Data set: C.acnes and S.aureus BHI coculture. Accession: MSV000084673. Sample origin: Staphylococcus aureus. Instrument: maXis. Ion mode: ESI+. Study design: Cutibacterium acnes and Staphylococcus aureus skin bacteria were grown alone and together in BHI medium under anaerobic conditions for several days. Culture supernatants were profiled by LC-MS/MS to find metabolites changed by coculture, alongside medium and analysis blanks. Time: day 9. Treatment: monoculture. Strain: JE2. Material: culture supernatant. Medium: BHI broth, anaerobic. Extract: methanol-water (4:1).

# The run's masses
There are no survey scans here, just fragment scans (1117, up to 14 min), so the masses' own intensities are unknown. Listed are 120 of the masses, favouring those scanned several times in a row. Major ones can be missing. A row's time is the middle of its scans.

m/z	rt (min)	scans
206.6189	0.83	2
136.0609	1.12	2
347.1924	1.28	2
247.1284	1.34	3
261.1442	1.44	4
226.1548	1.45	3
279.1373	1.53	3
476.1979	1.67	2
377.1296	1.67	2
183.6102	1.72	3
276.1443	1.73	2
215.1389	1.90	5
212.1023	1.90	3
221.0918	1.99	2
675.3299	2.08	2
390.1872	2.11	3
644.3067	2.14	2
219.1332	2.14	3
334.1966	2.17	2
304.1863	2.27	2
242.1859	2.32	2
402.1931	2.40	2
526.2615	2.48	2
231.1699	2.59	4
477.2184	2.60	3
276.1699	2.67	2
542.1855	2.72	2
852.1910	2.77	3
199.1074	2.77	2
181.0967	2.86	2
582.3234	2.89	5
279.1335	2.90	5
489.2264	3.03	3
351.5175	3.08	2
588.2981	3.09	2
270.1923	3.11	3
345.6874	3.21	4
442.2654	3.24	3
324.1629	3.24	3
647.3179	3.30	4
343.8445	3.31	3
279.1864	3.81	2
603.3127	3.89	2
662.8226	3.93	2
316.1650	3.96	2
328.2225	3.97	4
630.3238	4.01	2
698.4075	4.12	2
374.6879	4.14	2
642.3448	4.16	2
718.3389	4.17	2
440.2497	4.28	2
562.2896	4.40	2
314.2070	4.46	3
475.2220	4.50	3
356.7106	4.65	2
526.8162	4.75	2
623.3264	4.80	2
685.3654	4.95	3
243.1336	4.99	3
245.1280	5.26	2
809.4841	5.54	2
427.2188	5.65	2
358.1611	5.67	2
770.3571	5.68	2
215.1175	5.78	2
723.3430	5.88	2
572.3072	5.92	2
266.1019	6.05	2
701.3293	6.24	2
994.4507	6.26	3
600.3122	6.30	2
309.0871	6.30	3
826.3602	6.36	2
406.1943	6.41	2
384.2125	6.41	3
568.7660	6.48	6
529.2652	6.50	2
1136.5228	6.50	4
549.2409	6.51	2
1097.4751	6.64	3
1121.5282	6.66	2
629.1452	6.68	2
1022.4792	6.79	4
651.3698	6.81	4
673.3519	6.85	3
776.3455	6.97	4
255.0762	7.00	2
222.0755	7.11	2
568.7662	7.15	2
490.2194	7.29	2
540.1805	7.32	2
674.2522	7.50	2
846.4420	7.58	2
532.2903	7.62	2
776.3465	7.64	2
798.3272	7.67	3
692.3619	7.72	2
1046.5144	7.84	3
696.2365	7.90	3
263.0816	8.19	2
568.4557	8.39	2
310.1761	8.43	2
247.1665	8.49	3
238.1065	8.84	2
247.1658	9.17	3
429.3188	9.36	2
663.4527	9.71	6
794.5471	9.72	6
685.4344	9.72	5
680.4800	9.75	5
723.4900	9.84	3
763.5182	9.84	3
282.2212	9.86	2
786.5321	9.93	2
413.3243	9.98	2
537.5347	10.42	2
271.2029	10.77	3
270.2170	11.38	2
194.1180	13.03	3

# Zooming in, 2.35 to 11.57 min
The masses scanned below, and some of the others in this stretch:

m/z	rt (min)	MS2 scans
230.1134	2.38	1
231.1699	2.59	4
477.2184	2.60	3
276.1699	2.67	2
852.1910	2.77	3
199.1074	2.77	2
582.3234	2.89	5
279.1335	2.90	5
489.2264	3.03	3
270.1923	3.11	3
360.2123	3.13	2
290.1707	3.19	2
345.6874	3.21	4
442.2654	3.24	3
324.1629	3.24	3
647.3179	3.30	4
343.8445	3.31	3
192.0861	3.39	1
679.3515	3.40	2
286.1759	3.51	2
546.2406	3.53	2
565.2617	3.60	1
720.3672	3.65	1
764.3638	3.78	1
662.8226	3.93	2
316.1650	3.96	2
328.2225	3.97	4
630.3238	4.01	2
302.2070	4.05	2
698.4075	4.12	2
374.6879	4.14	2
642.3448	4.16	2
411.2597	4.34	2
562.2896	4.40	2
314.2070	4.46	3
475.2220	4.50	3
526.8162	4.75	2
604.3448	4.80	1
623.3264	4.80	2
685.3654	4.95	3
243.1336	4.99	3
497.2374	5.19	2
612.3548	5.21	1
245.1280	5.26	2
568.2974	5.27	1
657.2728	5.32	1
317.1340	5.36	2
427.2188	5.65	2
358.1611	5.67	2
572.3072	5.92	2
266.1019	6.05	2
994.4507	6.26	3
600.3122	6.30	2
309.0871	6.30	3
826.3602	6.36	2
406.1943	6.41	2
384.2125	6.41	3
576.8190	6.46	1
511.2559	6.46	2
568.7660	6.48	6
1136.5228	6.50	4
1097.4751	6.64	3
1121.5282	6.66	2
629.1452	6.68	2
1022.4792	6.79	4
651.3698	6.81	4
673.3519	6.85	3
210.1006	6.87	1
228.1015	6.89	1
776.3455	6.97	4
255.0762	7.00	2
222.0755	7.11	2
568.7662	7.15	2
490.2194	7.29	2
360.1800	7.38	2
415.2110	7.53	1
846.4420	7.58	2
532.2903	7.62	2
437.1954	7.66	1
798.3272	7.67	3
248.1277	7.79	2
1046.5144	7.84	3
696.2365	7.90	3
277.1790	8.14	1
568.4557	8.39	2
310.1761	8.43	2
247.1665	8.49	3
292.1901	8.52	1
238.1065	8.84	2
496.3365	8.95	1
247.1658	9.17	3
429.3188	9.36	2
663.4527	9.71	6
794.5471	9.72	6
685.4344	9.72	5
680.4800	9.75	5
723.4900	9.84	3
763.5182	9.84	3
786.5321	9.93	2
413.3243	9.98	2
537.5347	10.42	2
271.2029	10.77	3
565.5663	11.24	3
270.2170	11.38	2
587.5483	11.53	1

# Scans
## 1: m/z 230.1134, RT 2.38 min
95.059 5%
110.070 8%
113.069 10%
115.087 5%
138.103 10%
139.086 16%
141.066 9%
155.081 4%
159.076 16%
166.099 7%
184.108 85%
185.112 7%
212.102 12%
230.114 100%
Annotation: C9H16N3O4+; most likely C9H15N3O4 as [M+H]+. No structure assigned. (p = 0.94).
Peaks:
95.059 = C5H7N2+
110.070 = C5H8N3+
115.087 = C5H11N2O+
138.103 = C7H12N3+
139.086 = C7H11N2O+
155.081 = C7H11N2O2+
159.076 = C6H11N2O3+
184.108 = C8H14N3O2+
212.102 = C9H14N3O3+
230.114 = C9H16N3O4+ (precursor)

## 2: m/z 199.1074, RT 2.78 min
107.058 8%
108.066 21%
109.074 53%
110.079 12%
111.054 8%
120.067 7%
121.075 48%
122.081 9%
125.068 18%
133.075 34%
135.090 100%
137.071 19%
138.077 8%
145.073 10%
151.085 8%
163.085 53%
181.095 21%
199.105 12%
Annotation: The ion is C9H15N2O3+. Another ion of the same compound would help confirm this. (p = 0.93).
Peaks:
121.075 = C7H9N2+
133.075 = C8H9N2+
135.090 = C8H11N2+
137.071 = C7H9N2O+
151.085 = C8H11N2O+
163.085 = C9H11N2O+
181.095 = C9H13N2O2+
199.105 = C9H15N2O3+ (precursor)

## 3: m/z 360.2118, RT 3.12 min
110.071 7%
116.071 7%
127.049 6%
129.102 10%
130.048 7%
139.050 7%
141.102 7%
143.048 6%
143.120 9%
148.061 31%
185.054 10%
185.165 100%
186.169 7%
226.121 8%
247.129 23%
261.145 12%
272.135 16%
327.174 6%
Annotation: C16H30N3O6+; most likely C16H29N3O6 as [M+H]+. No structure assigned. (p = 0.98).
Peaks:
110.071 = C5H8N3+
116.071 = C5H10NO2+
127.049 = C5H7N2O2+
129.102 = C6H13N2O+
139.050 = C6H7N2O2+
141.102 = C7H13N2O+
143.048 = C10H7O+
148.061 = C5H10NO4+
185.054 = C7H9N2O4+
185.165 = C10H21N2O+
226.121 = C15H16NO+
261.145 = C14H19N3O2+•
272.135 = C12H20N2O5+•
Ranked candidates for C16H29N3O6 [M+H]+:
Leu-Val-Glu, CC(C)CC(N)C(=O)NC(C(=O)NC(CCC(=O)O)C(=O)O)C(C)C (0.04)
Ile-Val-Glu, CCC(C)C(N)C(=O)NC(C(=O)NC(CCC(=O)O)C(=O)O)C(C)C (0.04)
Val-Leu-Glu, CC(C)CC(NC(=O)C(N)C(C)C)C(=O)NC(CCC(=O)O)C(=O)O (0.03)
other (0.89)

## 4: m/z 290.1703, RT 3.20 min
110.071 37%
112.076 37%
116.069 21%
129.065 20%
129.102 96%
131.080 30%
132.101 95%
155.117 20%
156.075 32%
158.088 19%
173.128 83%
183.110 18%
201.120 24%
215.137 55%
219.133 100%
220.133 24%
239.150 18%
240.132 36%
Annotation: C12H24N3O5+; most likely C12H23N3O5 as [M+H]+. No structure assigned. (p = 0.95).
Peaks:
110.071 = C5H8N3+
112.076 = C6H10NO+
129.065 = C5H9N2O2+
129.102 = C6H13N2O+
132.101 = C6H14NO2+
155.117 = C8H15N2O+
173.128 = C8H17N2O2+
219.133 = C9H19N2O4+

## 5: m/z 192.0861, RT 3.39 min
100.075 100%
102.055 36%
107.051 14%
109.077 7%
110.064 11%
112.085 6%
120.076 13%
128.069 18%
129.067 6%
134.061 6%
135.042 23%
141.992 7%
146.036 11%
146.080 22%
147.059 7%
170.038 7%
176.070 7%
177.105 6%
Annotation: C7H14NO5+; most likely C7H13NO5 as [M+H]+. No structure assigned. (p = 0.97).
Peaks:
100.075 = C5H10NO+
102.055 = C4H8NO2+
146.080 = C6H12NO3+
Ranked candidates for C7H13NO5 [M+H]+:
CC(NC(C(=O)O)C(C)O)C(=O)O (0.19)
N-lactoylthreonine, CC(O)C(=O)NC(C(=O)O)C(C)O (0.03)
other (0.78)

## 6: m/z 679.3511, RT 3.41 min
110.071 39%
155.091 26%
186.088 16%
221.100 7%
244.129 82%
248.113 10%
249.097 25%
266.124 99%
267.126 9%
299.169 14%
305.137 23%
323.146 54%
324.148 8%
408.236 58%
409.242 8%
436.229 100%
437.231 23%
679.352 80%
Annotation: C29H47N10O9+; most likely C29H46N10O9 as [M+H]+. No structure assigned. (p = 0.99).
Peaks:
110.071 = C5H8N3+
155.091 = C6H11N4O+
249.097 = C11H13N4O3+
266.124 = C11H16N5O3+
679.352 = C29H47N10O9+ (precursor)
Ranked candidates for C29H46N10O9 [M+H]+:
CC(C)CC(NC(=O)CNC(=O)C(CCC(N)=O)NC(=O)C(N)Cc1cnc[nH]1)C(=O)N1CCCC1C(=O)NC(CCC(N)=O)C(=O)O (0.46)
CCC(C)C(NC(=O)CNC(=O)C(CCC(N)=O)NC(=O)C(N)Cc1cnc[nH]1)C(=O)N1CCCC1C(=O)NC(CCC(N)=O)C(=O)O (in silico) (0.05)
other (0.49)

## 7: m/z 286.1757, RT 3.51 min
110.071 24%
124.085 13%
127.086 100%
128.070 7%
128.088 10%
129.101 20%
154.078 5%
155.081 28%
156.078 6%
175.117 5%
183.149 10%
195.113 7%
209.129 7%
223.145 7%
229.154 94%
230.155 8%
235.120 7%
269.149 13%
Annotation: C13H24N3O4+; most likely C13H23N3O4 as [M+H]+. No structure assigned. (p = 0.98).
Peaks:
110.071 = C5H8N3+
127.086 = C6H11N2O+
128.070 = C6H10NO2+
129.101 = C6H13N2O+
155.081 = C7H11N2O2+
183.149 = C10H19N2O+
195.113 = C10H15N2O2+
229.154 = C11H21N2O3+
269.149 = C13H21N2O4+
Ranked candidates for C13H23N3O4 [M+H]+:
Gly-Pro-Ile, CCC(C)C(NC(=O)C1CCCN1C(=O)CN)C(=O)O (0.14)
Gly-Pro-Leu, CC(C)CC(NC(=O)C1CCCN1C(=O)CN)C(=O)O (0.08)
other (0.78)

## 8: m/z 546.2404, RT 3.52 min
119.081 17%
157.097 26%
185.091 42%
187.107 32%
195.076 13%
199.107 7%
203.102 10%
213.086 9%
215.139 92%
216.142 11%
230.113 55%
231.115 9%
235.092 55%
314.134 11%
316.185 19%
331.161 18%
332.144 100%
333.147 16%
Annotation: C22H36N5O11+; most likely C22H35N5O11 as [M+H]+. No structure assigned. (p = 0.97).
Peaks:
119.081 = C4H11N2O2+
157.097 = C7H13N2O2+
185.091 = C8H13N2O3+
187.107 = C8H15N2O3+
195.076 = C9H11N2O3+
199.107 = C9H15N2O3+
203.102 = C8H15N2O4+
213.086 = C9H13N2O4+
215.139 = C10H19N2O3+
230.113 = C9H16N3O4+
235.092 = C8H15N2O6+
314.134 = C13H20N3O6+
316.185 = C14H26N3O5+
331.161 = C13H23N4O6+
332.144 = C13H22N3O7+
Ranked candidates for C22H35N5O11 [M+H]+:
CC(C)C(NC(=O)C(N)CC(=O)O)C(=O)N1CCCC1C(=O)NC(CO)C(=O)NC(CCC(=O)O)C(=O)O (in silico) (0.10)
CC(C)C(N)C(=O)NC(CC(=O)O)C(=O)N1CCCC1C(=O)NC(CO)C(=O)NC(CCC(=O)O)C(=O)O (in silico) (0.03)
other (0.87)

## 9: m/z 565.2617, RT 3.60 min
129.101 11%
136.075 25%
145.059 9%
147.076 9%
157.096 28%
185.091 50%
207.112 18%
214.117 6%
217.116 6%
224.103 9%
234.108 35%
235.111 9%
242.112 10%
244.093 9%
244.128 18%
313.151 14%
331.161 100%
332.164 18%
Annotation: C25H37N6O9+; most likely C25H36N6O9 as [M+H]+. No structure assigned. (p = 0.95). Likely class: Polypeptides.
Peaks:
129.101 = C6H13N2O+
136.075 = C8H10NO+
145.059 = C5H9N2O3+
147.076 = C5H11N2O3+
157.096 = C7H13N2O2+
185.091 = C8H13N2O3+
207.112 = C11H15N2O2+
214.117 = C9H16N3O3+
234.108 = C8H16N3O5+
242.112 = C10H16N3O4+
244.128 = C10H18N3O4+
Ranked candidates for C25H36N6O9 [M+H]+:
CC(N)C(=O)NC(Cc1ccc(O)cc1)C(=O)N1CCCC1C(=O)NC(CO)C(=O)NCC(=O)NC(C)C(=O)O (in silico) (0.10)
CC(NC(=O)CNC(=O)C(CO)NC(=O)C1CCCN1C(=O)C(C)NC(=O)C(N)Cc1ccc(O)cc1)C(=O)O (in silico) (0.03)
other (0.87)

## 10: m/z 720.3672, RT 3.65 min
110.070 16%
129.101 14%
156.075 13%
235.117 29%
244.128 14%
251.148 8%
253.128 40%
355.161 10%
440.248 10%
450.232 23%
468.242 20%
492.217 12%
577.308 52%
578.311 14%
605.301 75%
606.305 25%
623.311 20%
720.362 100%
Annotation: C32H50N9O10+; most likely C32H49N9O10 as [M+H]+. No structure assigned. (p = 0.91).
Peaks:
110.070 = C5H8N3+
129.101 = C6H13N2O+
156.075 = C6H10N3O2+
235.117 = C10H19O6+
244.128 = C10H18N3O4+
251.148 = C11H23O6+
492.217 = C21H30N7O7+
605.301 = C27H41N8O8+
623.311 = C27H43N8O9+
720.362 = C32H50N9O10+ (precursor)

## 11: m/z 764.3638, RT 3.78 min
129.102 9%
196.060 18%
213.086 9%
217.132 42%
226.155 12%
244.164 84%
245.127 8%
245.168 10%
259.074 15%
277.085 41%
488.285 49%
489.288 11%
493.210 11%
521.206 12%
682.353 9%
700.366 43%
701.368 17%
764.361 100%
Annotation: C35H54N7O10S+; most likely C35H53N7O10S as [M+H]+. No structure assigned. (p = 0.90).
Peaks:
129.102 = C6H13N2O+
213.086 = C9H13N2O4+
217.132 = C13H17N2O+
244.164 = C11H22N3O3+
245.127 = C14H17N2O2+
764.361 = C35H54N7O10S+ (precursor)
Ranked candidates for C35H53N7O10S [M+H]+:
CS(=O)CCC(NC(=O)C(N)CCC(=O)O)C(=O)N1CCCC1C(=O)NC(Cc1ccccc1)C(=O)N1CCCC1C(=O)NC(CCCCN)C(=O)O (in silico) (0.23)
other (0.77)

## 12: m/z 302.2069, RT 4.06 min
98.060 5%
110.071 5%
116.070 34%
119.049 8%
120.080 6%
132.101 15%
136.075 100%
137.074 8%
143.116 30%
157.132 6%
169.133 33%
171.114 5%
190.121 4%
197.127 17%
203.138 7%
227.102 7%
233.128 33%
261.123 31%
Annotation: C14H28N3O4+; most likely C14H27N3O4 as [M+H]+. No structure assigned. (p = 0.94).
Peaks:
98.060 = C5H8NO+
110.071 = C5H8N3+
116.070 = C5H10NO2+
119.049 = C8H7O+
120.080 = C8H10N+
132.101 = C6H14NO2+
136.075 = C8H10NO+
143.116 = C7H15N2O+
169.133 = C9H17N2O+
190.121 = C12H16NO+
197.127 = C10H17N2O2+
203.138 = C9H19N2O3+

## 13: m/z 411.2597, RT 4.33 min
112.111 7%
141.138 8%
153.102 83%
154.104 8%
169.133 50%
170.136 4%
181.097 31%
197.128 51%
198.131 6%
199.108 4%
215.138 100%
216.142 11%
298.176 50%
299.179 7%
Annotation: C20H35N4O5+; most likely C20H34N4O5 as [M+H]+. No structure assigned. (p = 0.94).
Peaks:
112.111 = C7H14N+
141.138 = C8H17N2+
153.102 = C8H13N2O+
169.133 = C9H17N2O+
181.097 = C9H13N2O2+
197.128 = C10H17N2O2+
199.108 = C9H15N2O3+
215.138 = C10H19N2O3+
298.176 = C14H24N3O4+

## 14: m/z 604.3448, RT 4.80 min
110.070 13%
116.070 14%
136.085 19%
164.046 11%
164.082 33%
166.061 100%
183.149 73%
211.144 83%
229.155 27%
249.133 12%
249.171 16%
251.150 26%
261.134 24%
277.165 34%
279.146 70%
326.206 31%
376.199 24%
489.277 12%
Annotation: C29H46N7O7+; most likely C29H45N7O7 as [M+H]+. No structure assigned. (p = 0.94).
Peaks:
110.070 = C5H8N3+
116.070 = C5H10NO2+
136.085 = C7H10N3+
164.046 = C9H8O3+•
164.082 = C8H10N3O+
166.061 = C7H8N3O2+
183.149 = C10H19N2O+
211.144 = C11H19N2O2+
249.171 = C15H23NO2+•
261.134 = C13H17N4O2+
277.165 = C14H21N4O2+
326.206 = C16H28N3O4+
376.199 = C20H28N2O5+•

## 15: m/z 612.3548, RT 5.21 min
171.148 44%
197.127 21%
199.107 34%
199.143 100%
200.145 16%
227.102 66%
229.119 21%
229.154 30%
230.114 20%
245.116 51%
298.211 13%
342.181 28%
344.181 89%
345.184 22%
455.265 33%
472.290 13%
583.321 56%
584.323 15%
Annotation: Formula: undetermined. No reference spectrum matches.

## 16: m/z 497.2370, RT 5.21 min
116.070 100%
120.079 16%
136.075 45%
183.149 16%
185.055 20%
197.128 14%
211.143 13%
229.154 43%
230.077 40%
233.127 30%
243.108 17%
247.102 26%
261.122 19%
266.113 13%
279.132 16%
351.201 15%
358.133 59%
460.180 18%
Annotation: By mass alone: 136.075 C8H10NO+, 116.070 C5H10NO2+. Formula: undetermined. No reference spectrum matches.

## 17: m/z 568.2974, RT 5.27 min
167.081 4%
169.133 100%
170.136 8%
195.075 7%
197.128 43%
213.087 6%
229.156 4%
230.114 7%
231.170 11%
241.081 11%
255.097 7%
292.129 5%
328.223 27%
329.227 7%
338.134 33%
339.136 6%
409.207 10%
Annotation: C26H42N5O9+; most likely C26H41N5O9 as [M+H]+. No structure assigned. (p = 0.80).
Peaks:
167.081 = C8H11N2O2+
169.133 = C9H17N2O+
195.075 = C9H11N2O3+
197.128 = C10H17N2O2+
213.087 = C9H13N2O4+
231.170 = C11H23N2O3+
241.081 = C10H13N2O5+
255.097 = C11H15N2O5+
292.129 = C14H18N3O4+
328.223 = C16H30N3O4+
338.134 = C15H20N3O6+
409.207 = C19H29N4O6+

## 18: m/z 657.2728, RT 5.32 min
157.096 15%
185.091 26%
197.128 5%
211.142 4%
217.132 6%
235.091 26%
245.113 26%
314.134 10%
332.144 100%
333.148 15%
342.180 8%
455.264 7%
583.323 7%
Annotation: C27H41N6O13+; most likely C27H40N6O13 as [M+H]+. No structure assigned. (p = 0.77).
Peaks:
157.096 = C7H13N2O2+
185.091 = C8H13N2O3+
197.128 = C10H17N2O2+
217.132 = C13H17N2O+
235.091 = C8H15N2O6+
332.144 = C13H22N3O7+
342.180 = C19H24N3O3+
455.264 = C25H35N4O4+

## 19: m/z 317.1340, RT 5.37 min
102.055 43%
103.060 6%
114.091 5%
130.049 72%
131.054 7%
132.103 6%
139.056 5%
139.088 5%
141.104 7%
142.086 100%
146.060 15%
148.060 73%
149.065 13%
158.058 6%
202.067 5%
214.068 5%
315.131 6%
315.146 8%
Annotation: C13H21N2O7+; most likely C13H20N2O7 as [M+H]+. No structure assigned. (p = 0.95).
Peaks:
102.055 = C4H8NO2+
114.091 = C6H12NO+
130.049 = C5H8NO3+
142.086 = C7H12NO2+
146.060 = C9H8NO+
148.060 = C5H10NO4+
158.058 = C10H8NO+

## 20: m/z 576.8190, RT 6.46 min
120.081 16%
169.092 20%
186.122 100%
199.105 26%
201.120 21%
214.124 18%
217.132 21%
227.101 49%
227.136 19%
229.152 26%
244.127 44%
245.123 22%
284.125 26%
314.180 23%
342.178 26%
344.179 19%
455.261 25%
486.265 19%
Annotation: By mass alone: 120.081 C8H10N+. Formula: undetermined. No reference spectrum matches.

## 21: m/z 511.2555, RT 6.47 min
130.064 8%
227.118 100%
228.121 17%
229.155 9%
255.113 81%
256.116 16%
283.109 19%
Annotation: C27H35N4O6+; most likely C27H34N4O6 as [M+H]+. No structure assigned.

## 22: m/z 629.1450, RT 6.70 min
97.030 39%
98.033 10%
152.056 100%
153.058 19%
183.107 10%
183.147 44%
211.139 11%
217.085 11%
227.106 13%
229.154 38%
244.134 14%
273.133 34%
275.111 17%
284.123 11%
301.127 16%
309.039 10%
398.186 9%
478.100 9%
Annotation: C20H26N10O12P+; most likely C20H25N10O12P as [M+H]+. No structure assigned. (p = 0.75).
Peaks:
152.056 = C5H6N5O+
211.139 = C6H19N4O4+
229.154 = C11H21N2O3+
Ranked candidates for C20H25N10O12P [M+H]+:
Nc1nc2c(ncn2C2OC(COP(=O)(O)OC3C(CO)OC(n4cnc5c(=O)[nH]c(N)nc54)C3O)C(O)C2O)c(=O)[nH]1 (0.38)
Nc1nc2c(ncn2C2OC(COP(=O)(O)OC3C(O)C(CO)OC3n3cnc4c(=O)[nH]c(N)nc43)C(O)C2O)c(=O)[nH]1 (0.13)
Nc1nc2c(ncn2C2OC(COP(=O)(O)OCC3OC(n4cnc5c(=O)[nH]c(N)nc54)C(O)C3O)C(O)C2O)c(=O)[nH]1 (0.07)
Nc1nc2c(ncn2C2OC(CO)C(OP(=O)(O)OC3C(CO)OC(n4cnc5c(=O)[nH]c(N)nc54)C3O)C2O)c(=O)[nH]1 (0.04)
Nc1nc2c(ncn2C2OC(C(O)P(=O)(O)OC3C(CO)OC(n4cnc5c(=O)[nH]c(N)nc54)C3O)C(O)C2O)c(=O)[nH]1 (0.03)
other (0.35)

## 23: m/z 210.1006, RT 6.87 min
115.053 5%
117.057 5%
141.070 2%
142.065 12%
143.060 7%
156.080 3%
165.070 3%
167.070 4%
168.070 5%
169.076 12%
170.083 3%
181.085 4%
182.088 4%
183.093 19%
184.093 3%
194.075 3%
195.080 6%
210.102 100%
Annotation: Best ion formula, uncertain: C13H12N3+.

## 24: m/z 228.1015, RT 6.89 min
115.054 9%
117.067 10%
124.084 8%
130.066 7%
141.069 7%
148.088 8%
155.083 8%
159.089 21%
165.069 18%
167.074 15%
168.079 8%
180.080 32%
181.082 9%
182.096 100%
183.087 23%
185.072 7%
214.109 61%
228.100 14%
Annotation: C14H14NO2+; most likely C14H13NO2 as [M+H]+. No structure assigned. (p = 0.93).
Peaks:
115.054 = C9H7+
141.069 = C11H9+
165.069 = C13H9+
168.079 = C12H10N+
180.080 = C13H10N+
182.096 = C13H12N+
228.100 = C14H14NO2+ (precursor)
Ranked candidates for C14H13NO2 [M+H]+:
2-(2-anilinophenyl)acetic acid, O=C(O)Cc1ccccc1Nc1ccccc1 (0.42)
1,2,3,4-tetrahydrobenzo[f]quinoline-3-carboxylic acid, O=C(O)C1CCc2c(ccc3ccccc23)N1 (0.05)
other (0.53)

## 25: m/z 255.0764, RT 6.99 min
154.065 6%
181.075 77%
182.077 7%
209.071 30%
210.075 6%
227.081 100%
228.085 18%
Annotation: C14H11N2O3+; most likely C14H10N2O3 as [M+H]+. No structure assigned. (p = 1.00).
Peaks:
154.065 = C11H8N+
181.075 = C12H9N2+
209.071 = C13H9N2O+
227.081 = C13H11N2O2+
Ranked candidates for C14H10N2O3 [M+H]+:
9H-Pyrido(3,4-b)indole-3-carboxylic acid, 1-acetyl-, CC(=O)c1nc(C(=O)O)cc2c1[nH]c1ccccc12 (0.15)
O=C(O)c1cc2c([nH]c3ccccc32)c(C=CO)n1 (in silico) (0.10)
other (0.75)

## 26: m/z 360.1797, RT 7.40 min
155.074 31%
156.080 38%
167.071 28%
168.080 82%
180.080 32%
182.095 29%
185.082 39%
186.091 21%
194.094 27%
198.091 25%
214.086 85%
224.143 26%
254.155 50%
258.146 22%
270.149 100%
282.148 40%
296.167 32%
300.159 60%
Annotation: C20H26NO5+; most likely C20H25NO5 as [M+H]+. No structure assigned. (p = 0.90).
Peaks:
156.080 = C11H10N+
168.080 = C12H10N+
180.080 = C13H10N+
182.095 = C13H12N+
185.082 = C12H11NO+•
186.091 = C12H12NO+
198.091 = C13H12NO+
214.086 = C13H12NO2+
224.143 = C16H18N+
270.149 = C17H20NO2+
282.148 = C18H20NO2+
300.159 = C18H22NO3+

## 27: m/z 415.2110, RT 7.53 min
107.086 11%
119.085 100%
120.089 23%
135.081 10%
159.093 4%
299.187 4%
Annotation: C24H31O6+; most likely C24H30O6 as [M+H]+. No structure assigned. (p = 0.83).
Peaks:
119.085 = C9H11+
135.081 = C9H11O+

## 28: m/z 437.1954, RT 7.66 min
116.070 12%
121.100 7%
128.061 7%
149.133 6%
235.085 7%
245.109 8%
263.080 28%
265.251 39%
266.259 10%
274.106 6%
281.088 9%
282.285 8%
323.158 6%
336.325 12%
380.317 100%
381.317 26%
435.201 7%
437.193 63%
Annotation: By mass alone: 121.100 C9H13+, 116.070 C5H10NO2+. Formula: undetermined. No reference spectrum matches.

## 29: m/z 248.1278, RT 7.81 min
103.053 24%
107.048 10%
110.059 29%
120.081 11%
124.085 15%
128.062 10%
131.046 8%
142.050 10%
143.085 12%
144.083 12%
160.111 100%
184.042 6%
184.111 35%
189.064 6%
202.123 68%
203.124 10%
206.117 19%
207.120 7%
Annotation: C14H18NO3+; most likely C14H17NO3 as [M+H]+. No structure assigned. (p = 0.96). Likely class: Carboxylic acids and derivatives.
Peaks:
103.053 = C8H7+
107.048 = C7H7O+
110.059 = C6H8NO+
120.081 = C8H10N+
142.050 = C6H8NO3+
143.085 = C11H11+
160.111 = C11H14N+
184.111 = C13H14N+
206.117 = C12H16NO2+
Ranked candidates for C14H17NO3 [M+H]+:
2-(4-oxopent-2-en-2-ylamino)-3-phenylpropanoic acid, CC(=O)C=C(C)NC(Cc1ccccc1)C(=O)O (0.45)
other (0.55)

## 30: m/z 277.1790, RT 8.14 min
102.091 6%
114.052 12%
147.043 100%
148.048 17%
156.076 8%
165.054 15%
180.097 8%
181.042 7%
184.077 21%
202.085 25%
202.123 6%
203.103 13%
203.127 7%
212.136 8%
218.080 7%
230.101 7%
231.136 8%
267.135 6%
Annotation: The ion is C17H25O3+. (p = 0.94).
Peaks:
147.043 = C9H7O2+
165.054 = C9H9O3+
231.136 = C15H19O2+

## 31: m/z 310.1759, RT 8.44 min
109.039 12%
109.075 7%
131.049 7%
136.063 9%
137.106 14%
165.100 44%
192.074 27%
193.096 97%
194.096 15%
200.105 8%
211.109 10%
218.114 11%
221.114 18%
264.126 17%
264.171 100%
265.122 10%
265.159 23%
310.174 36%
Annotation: C15H24N3O4+; most likely C15H23N3O4 as [M+H]+. No structure assigned. (p = 0.94). Likely class: Carboxylic acids and derivatives.
Peaks:
109.039 = C5H5N2O+
109.075 = C6H9N2+
131.049 = C9H7O+
137.106 = C8H13N2+
193.096 = C10H13N2O2+
194.096 = C14H12N+
200.105 = C13H14NO+
221.114 = C11H15N3O2+•
264.171 = C14H22N3O2+
310.174 = C15H24N3O4+ (precursor)

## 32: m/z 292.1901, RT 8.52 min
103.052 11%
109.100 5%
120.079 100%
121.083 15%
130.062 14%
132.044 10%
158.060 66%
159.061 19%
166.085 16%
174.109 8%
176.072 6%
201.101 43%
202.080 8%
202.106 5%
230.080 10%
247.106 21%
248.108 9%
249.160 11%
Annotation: C17H26NO3+; most likely C17H25NO3 as [M+H]+. No structure assigned. (p = 0.92).
Peaks:
109.100 = C8H13+
120.079 = C8H10N+
132.044 = C8H6NO+
158.060 = C10H8NO+
166.085 = C9H12NO2+
Ranked candidates for C17H25NO3 [M+H]+:
Phe-C8:0, CCCCCCCC(=O)NC(Cc1ccccc1)C(=O)O (0.20)
other (0.80)

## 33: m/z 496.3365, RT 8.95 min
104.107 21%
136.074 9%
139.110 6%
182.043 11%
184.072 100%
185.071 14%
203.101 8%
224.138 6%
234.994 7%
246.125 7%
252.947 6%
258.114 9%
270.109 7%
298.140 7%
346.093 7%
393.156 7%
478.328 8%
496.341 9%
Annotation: Level 3: LPC 16:0 | C24H50NO7P | [M+H]+. The spectrum gives chain length, not branching or attachment site.
Peaks:
104.107 = C5H14NO+
182.043 = C8H8NO4+
184.072 = C5H15NO4P+
246.125 = C11H21NO3P+
270.109 = C9H21NO6P+
298.140 = C11H25NO6P+
478.328 = C24H49NO6P+
496.341 = C24H51NO7P+ (precursor)

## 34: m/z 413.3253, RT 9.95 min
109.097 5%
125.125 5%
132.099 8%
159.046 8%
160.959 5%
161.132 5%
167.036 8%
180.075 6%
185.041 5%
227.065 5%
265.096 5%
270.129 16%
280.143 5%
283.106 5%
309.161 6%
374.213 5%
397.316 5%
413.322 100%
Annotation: By mass alone: 161.132 C12H17+. Formula: undetermined. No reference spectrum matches.

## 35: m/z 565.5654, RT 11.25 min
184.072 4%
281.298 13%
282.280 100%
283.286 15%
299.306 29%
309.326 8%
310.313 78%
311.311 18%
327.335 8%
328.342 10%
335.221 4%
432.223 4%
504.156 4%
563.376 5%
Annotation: The ion is C36H73N2O2+. This scan alone may not settle the call.

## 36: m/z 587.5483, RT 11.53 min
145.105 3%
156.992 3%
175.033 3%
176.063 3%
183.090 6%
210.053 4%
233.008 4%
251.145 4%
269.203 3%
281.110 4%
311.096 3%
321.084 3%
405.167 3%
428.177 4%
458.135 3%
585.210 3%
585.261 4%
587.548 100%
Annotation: The ion is C36H72N2NaO2+. Another ion of the same compound would help confirm this.

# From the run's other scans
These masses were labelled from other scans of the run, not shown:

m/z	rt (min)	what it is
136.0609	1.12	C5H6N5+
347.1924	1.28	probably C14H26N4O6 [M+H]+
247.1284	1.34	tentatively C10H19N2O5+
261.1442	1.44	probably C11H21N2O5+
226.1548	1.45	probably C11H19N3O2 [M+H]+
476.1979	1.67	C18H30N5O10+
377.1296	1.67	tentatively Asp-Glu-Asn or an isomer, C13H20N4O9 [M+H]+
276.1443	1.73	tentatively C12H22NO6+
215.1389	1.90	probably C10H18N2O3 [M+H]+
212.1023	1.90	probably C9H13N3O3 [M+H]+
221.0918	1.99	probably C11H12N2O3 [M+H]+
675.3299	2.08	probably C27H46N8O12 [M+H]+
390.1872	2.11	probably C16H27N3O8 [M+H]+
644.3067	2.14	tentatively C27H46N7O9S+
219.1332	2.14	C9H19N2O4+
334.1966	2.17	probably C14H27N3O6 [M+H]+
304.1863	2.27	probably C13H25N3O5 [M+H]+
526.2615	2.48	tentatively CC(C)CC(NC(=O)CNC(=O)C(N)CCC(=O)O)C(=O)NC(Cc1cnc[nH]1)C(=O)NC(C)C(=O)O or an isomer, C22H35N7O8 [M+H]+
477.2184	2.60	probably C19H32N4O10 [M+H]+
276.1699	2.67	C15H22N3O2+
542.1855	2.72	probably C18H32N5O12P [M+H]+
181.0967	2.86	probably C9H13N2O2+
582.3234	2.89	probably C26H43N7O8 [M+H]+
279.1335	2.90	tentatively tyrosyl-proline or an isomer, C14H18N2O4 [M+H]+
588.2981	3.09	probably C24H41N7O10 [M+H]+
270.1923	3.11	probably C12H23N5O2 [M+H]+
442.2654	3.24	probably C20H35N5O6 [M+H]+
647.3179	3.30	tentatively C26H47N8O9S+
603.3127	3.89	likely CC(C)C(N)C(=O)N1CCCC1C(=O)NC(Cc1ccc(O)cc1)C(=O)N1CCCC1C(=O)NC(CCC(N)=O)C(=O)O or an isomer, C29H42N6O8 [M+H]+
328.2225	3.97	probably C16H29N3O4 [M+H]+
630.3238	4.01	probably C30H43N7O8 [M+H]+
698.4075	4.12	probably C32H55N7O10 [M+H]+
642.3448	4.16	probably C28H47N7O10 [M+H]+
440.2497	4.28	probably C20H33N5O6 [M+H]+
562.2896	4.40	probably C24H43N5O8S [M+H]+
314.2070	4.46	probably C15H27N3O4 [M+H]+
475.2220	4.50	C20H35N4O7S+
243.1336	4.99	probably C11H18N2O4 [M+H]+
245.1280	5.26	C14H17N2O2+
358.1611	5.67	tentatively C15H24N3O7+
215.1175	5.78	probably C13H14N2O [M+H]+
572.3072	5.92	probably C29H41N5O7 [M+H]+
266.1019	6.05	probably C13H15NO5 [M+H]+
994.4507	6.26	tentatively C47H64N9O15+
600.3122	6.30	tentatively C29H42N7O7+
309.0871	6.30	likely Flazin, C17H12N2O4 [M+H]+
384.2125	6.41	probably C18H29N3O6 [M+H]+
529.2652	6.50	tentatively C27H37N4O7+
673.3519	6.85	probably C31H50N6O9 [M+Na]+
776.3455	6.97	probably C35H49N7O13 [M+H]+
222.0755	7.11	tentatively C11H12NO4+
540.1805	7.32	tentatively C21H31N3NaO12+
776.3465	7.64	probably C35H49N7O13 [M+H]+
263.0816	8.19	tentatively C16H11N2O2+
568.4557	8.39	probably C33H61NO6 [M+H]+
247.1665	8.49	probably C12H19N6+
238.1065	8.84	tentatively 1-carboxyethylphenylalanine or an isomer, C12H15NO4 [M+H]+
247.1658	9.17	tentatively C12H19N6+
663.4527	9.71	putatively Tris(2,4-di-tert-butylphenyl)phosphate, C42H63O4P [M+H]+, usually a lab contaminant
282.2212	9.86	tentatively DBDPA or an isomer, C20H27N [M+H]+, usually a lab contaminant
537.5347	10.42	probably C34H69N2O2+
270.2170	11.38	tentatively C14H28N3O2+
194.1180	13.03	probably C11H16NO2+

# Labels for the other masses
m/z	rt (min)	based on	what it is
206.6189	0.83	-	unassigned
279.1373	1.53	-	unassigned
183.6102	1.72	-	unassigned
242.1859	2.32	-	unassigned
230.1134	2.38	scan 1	probably C9H15N3O4 [M+H]+
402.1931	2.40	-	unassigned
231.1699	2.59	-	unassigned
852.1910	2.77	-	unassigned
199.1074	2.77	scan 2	probably C9H15N2O3+
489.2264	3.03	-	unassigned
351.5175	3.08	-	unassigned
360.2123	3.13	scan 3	probably C16H29N3O6 [M+H]+
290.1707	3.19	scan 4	probably C12H23N3O5 [M+H]+
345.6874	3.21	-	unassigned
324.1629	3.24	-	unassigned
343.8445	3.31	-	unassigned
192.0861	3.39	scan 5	probably C7H13NO5 [M+H]+
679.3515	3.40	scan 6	probably C29H46N10O9 [M+H]+
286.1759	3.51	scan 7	probably C13H23N3O4 [M+H]+
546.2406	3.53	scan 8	probably C22H35N5O11 [M+H]+
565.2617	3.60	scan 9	probably C25H36N6O9 [M+H]+
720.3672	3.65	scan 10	probably C32H49N9O10 [M+H]+
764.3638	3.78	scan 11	probably C35H53N7O10S [M+H]+
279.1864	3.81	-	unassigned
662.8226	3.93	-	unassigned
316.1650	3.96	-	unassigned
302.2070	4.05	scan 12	probably C14H27N3O4 [M+H]+
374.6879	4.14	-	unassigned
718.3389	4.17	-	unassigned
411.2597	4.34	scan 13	probably C20H34N4O5 [M+H]+
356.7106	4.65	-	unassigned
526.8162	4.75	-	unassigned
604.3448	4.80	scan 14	probably C29H45N7O7 [M+H]+
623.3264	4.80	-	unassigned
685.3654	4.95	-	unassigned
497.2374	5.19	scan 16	unassigned
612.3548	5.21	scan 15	unassigned
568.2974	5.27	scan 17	probably C26H41N5O9 [M+H]+
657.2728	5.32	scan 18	probably C27H40N6O13 [M+H]+
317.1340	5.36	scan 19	probably C13H20N2O7 [M+H]+
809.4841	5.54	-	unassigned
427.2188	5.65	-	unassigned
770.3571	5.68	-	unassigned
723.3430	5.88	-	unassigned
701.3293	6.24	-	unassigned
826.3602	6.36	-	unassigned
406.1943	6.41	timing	probably [M+Na]+ of the molecule that gives 384.2125 (C18H29N3O6)
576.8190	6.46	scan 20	unassigned
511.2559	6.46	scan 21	probably C27H34N4O6 [M+H]+
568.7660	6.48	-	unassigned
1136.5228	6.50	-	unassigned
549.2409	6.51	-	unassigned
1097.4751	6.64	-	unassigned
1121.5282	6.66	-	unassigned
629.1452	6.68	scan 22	probably C20H25N10O12P [M+H]+
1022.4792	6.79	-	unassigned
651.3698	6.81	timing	probably [M+H]+ of the molecule that gives 673.3519 (C31H50N6O9)
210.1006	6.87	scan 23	tentatively C13H12N3+
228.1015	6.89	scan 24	probably C14H13NO2 [M+H]+
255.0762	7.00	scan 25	probably C14H10N2O3 [M+H]+
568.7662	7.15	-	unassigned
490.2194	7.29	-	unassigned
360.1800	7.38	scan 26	probably C20H25NO5 [M+H]+
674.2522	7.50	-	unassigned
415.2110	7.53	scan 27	probably C24H30O6 [M+H]+
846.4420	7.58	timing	probably [2M+NH4]+ of the molecule that gives 415.2110 (C24H30O6)
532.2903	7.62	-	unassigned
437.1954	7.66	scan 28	unassigned
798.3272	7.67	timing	probably [M+Na]+ of the molecule that gives 776.3465 (C35H49N7O13)
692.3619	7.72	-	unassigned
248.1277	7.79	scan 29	probably C14H17NO3 [M+H]+
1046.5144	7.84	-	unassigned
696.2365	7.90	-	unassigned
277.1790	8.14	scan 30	C17H25O3+
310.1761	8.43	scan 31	probably C15H23N3O4 [M+H]+
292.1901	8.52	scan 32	probably C17H25NO3 [M+H]+
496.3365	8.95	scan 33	LPC 16:0, C24H50NO7P [M+H]+
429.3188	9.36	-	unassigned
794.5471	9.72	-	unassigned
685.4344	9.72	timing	probably [M+Na]+ of the molecule that gives 663.4527 (putatively Tris(2,4-di-tert-butylphenyl)phosphate), usually a lab contaminant
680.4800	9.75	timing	probably [M+NH4]+ of the molecule that gives 663.4527 (putatively Tris(2,4-di-tert-butylphenyl)phosphate), usually a lab contaminant
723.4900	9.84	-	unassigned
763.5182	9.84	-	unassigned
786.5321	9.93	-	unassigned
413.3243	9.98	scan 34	unassigned
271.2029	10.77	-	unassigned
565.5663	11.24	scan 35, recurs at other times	probably C36H73N2O2+ (perhaps background, or a peak's tail)
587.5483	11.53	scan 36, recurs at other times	probably C36H72N2NaO2+ (perhaps background, or a peak's tail)

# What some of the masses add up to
- At 6.41 min, 2 masses probably come from one molecule, C18H29N3O6: 384.2125 [M+H]+ and 406.1943 [M+Na]+.
- At 6.85 min, 2 masses probably come from one molecule, C31H50N6O9: 673.3519 [M+Na]+ and 651.3698 [M+H]+.
- At 7.53 min, 2 masses probably come from one molecule, C24H30O6: 415.2110 [M+H]+ and 846.4420 [2M+NH4]+.
- At 7.64 min, 2 masses probably come from one molecule, C35H49N7O13: 776.3465 [M+H]+ and 798.3272 [M+Na]+.
- At 9.71 min, 3 masses probably come from one molecule, putatively Tris(2,4-di-tert-butylphenyl)phosphate (C42H63O4P), usually a lab contaminant: 663.4527 [M+H]+, 685.4344 [M+Na]+ and 680.4800 [M+NH4]+.